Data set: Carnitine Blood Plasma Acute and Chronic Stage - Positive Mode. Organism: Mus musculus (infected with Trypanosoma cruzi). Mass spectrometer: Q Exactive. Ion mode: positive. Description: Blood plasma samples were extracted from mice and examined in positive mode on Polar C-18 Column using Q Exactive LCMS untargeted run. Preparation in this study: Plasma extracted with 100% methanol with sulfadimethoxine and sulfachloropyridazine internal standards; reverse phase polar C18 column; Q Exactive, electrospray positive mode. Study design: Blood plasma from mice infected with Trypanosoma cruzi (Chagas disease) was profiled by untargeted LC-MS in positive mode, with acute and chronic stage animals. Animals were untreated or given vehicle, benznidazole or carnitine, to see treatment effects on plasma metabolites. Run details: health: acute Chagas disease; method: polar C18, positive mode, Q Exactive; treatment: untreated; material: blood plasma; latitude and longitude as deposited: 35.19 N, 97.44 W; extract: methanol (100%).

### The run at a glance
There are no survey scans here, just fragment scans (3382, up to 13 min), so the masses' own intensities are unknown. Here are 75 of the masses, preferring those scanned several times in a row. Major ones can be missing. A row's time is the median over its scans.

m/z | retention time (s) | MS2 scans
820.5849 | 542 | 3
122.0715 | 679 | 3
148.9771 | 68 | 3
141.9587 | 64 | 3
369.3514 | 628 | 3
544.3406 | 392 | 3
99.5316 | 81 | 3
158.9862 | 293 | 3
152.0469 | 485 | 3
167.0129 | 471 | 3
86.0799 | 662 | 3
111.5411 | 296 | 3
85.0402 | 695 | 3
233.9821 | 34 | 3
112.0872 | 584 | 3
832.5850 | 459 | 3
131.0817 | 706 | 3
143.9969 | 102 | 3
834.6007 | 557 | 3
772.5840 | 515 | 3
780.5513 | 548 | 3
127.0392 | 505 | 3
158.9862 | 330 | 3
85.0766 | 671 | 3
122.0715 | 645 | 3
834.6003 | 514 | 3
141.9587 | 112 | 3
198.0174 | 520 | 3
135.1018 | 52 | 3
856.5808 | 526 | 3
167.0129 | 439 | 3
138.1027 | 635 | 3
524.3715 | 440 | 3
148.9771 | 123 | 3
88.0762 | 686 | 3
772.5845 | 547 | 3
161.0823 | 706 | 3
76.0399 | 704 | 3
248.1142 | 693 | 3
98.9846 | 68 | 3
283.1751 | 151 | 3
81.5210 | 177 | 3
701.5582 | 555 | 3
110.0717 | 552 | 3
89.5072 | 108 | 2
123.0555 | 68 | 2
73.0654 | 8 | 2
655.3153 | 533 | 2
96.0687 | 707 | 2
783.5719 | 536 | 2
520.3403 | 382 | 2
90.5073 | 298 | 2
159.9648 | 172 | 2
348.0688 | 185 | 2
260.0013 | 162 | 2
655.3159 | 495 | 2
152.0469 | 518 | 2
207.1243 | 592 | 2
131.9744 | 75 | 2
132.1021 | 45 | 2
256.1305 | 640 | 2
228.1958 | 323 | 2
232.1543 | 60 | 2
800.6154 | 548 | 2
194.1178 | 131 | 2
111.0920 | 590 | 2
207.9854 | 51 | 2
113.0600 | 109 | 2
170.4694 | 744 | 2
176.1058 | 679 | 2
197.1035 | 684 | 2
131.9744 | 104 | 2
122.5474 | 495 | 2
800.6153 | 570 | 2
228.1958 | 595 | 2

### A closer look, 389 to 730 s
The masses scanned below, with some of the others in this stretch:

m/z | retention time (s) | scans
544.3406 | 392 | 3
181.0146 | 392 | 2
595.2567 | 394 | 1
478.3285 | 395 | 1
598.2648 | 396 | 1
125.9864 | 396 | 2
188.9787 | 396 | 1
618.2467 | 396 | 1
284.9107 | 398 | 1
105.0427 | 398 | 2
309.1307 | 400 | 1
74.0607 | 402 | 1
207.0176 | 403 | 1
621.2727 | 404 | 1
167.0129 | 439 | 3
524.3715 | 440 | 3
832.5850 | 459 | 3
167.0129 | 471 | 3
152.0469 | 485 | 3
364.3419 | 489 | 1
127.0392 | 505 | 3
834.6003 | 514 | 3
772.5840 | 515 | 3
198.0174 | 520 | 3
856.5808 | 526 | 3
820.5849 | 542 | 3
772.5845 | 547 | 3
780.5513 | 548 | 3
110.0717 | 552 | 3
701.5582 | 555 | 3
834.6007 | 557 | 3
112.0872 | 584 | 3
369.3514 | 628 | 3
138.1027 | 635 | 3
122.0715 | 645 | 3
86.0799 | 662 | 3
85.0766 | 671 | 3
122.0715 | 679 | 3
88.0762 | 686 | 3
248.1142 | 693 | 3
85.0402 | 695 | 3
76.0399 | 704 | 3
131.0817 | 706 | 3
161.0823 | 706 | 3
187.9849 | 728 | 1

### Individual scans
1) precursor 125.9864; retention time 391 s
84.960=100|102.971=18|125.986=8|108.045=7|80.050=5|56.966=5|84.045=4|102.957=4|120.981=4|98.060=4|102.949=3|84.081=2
Likely calcium adduct ion: CaC3H4NO2+. (p = 0.65)

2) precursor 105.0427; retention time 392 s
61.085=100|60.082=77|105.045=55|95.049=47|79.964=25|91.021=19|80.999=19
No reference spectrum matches. No formula scored well.

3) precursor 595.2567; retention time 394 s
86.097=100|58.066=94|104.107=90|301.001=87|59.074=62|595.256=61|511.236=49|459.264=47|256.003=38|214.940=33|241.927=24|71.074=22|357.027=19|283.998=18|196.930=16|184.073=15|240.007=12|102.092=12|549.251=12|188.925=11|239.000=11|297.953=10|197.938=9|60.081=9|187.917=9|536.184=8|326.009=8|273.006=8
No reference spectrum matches. No formula scored well. Mass differences fit CH2O2 to 549.251. Low-mass fragments fit 104.107 C5H14NO+, 102.092 C5H12NO+, 86.097 C5H12N+, 60.081 C3H10N+, 58.066 C3H8N+.

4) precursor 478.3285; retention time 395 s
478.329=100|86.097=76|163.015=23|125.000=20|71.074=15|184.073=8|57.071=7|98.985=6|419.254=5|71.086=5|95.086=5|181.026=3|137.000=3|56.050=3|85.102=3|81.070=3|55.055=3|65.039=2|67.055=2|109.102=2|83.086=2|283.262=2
Probably LPC 16:0, C24H50NO7P, as [M+H-H2O]+. (p = 0.80).
Peak assignments:
  m/z 57.071 C4H9+
  m/z 71.086 C5H11+
  m/z 86.097 C5H12N+
  m/z 95.086 C7H11+
  m/z 98.985 H4O4P+
  m/z 125.000 C2H6O4P+
  m/z 163.015 C5H8O4P+
  m/z 181.026 C5H10O5P+
  m/z 184.073 C5H15NO4P+
  m/z 478.329 precursor

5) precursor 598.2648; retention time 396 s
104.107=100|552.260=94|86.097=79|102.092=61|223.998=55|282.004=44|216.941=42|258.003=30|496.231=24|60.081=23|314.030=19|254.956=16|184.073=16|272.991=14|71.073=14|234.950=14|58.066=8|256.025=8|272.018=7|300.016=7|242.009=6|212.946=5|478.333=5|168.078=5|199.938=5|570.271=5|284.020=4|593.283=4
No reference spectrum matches. No formula scored well. Mass differences fit CH2O2 to 552.260. Low-mass fragments fit 104.107 C5H14NO+, 102.092 C5H12NO+, 86.097 C5H12N+, 60.081 C3H10N+, 58.066 C3H8N+.

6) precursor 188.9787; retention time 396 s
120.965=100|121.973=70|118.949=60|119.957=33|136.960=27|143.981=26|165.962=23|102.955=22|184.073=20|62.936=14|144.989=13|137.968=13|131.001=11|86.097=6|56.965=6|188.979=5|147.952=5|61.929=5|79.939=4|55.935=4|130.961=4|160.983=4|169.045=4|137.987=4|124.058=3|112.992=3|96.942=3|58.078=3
Reads as inorganic or metal-containing ion. (p = 0.80)

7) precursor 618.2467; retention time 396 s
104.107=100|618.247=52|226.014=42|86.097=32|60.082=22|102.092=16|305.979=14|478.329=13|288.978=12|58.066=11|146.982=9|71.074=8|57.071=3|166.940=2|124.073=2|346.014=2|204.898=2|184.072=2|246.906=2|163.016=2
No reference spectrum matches. No formula scored well. Low-mass fragments fit 104.107 C5H14NO+, 102.092 C5H12NO+, 86.097 C5H12N+, 60.082 C3H10N+, 58.066 C3H8N+.

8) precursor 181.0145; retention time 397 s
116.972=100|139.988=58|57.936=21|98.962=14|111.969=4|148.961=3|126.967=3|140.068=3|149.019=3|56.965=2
Reads as inorganic or metal-containing ion. (p = 0.80)

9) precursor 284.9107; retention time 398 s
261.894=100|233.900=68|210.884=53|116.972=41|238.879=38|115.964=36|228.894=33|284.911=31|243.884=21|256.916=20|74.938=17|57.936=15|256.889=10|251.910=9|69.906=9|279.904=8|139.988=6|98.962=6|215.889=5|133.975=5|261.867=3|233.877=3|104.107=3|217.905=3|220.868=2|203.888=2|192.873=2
Reads as inorganic or metal-containing ion. (p = 0.80)

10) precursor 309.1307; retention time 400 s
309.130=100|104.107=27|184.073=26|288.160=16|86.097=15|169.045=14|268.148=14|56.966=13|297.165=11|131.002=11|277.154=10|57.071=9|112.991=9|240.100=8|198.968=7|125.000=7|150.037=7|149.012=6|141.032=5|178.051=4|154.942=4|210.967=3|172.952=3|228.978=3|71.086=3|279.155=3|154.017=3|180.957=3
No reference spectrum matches. No formula scored well. Low-mass fragments fit 104.107 C5H14NO+, 86.097 C5H12N+, 71.086 C5H11+, 57.071 C4H9+.

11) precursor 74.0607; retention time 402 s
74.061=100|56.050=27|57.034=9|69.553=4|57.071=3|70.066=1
Best ion formula, uncertain: C3H8NO+. (p = 0.89).
Possible structures for C3H7NO [M+H]+ (probability):
  2-aminoprop-2-en-1-ol, C=C(N)CO (0.15)
  N-Methylacetamide, CNC(C)=O (0.11)
  Propanamide, CCC(N)=O (0.09)
  3-aminoprop-2-en-1-ol, NC=CCO (0.08)
  Aminoacetone, CC(=O)CN (0.07)
  other (0.50)
Peak assignments:
  m/z 56.050 C3H6N+
  m/z 57.034 C3H5O+
  m/z 74.061 precursor

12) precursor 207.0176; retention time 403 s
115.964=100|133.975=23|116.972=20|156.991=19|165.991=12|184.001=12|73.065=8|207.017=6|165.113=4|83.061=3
Reads as inorganic or metal-containing ion. (p = 0.80)

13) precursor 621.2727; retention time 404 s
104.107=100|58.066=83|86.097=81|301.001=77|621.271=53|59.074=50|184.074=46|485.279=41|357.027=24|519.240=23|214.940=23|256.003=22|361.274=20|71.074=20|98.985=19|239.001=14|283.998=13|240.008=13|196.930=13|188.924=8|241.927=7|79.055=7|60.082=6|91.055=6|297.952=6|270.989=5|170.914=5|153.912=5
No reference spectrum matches. No formula scored well. Low-mass fragments fit 104.107 C5H14NO+, 91.055 C7H7+, 86.097 C5H12N+, 79.055 C6H7+, 60.082 C3H10N+, 58.066 C3H8N+.

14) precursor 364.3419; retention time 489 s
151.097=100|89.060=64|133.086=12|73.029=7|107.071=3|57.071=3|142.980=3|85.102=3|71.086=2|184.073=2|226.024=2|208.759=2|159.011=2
[M+NH4]+ of C20H42O4; a weak lead is 2-[2-(2-tetradecoxyethoxy)ethoxy]ethanol, CCCCCCCCCCCCCCOCCOCCOCCO or something close to it. (p = 0.59).
Peak assignments:
  m/z 73.029 C3H5O2+
  m/z 151.097 C6H15O4+

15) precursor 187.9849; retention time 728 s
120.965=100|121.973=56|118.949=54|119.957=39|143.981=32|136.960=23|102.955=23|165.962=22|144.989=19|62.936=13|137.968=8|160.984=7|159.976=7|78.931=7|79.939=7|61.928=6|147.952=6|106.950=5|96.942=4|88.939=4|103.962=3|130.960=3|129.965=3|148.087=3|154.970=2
Reads as inorganic or metal-containing ion. (p = 0.80)

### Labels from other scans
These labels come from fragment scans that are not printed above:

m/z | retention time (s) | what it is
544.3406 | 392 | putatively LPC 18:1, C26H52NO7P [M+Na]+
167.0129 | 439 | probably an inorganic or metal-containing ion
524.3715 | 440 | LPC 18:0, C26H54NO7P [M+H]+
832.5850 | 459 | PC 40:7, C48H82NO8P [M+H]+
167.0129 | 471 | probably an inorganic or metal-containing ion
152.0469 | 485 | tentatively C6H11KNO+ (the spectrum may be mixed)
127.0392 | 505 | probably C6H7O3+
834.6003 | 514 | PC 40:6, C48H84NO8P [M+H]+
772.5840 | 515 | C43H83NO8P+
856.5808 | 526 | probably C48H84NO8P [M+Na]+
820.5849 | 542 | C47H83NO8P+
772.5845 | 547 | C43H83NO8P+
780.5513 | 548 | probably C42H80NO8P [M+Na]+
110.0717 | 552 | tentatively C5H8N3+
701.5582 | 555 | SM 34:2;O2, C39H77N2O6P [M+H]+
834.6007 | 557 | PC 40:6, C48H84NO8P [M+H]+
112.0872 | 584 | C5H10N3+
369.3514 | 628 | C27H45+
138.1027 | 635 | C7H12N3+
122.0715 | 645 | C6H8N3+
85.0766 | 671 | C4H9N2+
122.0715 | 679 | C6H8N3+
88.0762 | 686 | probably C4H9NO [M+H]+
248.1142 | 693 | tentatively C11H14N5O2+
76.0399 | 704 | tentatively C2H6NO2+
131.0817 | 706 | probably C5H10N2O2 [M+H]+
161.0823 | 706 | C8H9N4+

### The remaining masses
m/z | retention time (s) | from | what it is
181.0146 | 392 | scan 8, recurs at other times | probably an inorganic or metal-containing ion (perhaps background, or a peak's tail)
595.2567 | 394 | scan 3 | unknown
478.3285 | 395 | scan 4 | likely LPC 16:0, C24H50NO7P [M+H-H2O]+
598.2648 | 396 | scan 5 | unknown
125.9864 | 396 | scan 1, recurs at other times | probably a calcium adduct ion (perhaps background, or a peak's tail)
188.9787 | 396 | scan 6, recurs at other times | probably an inorganic or metal-containing ion (perhaps background, or a peak's tail)
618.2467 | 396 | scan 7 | unknown
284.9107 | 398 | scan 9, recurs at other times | probably an inorganic or metal-containing ion (perhaps background, or a peak's tail)
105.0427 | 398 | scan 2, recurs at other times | unknown (perhaps background, or a peak's tail)
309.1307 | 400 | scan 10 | unknown
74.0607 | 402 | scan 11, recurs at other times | tentatively C3H8NO+ (perhaps background, or a peak's tail)
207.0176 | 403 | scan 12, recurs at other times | probably an inorganic or metal-containing ion (perhaps background, or a peak's tail)
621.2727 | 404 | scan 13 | unknown
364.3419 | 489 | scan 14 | tentatively 2-[2-(2-tetradecoxyethoxy)ethoxy]ethanol or an isomer, C20H42O4 [M+NH4]+, usually a lab contaminant
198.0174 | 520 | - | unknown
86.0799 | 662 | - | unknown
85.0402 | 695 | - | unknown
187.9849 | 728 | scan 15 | probably an inorganic or metal-containing ion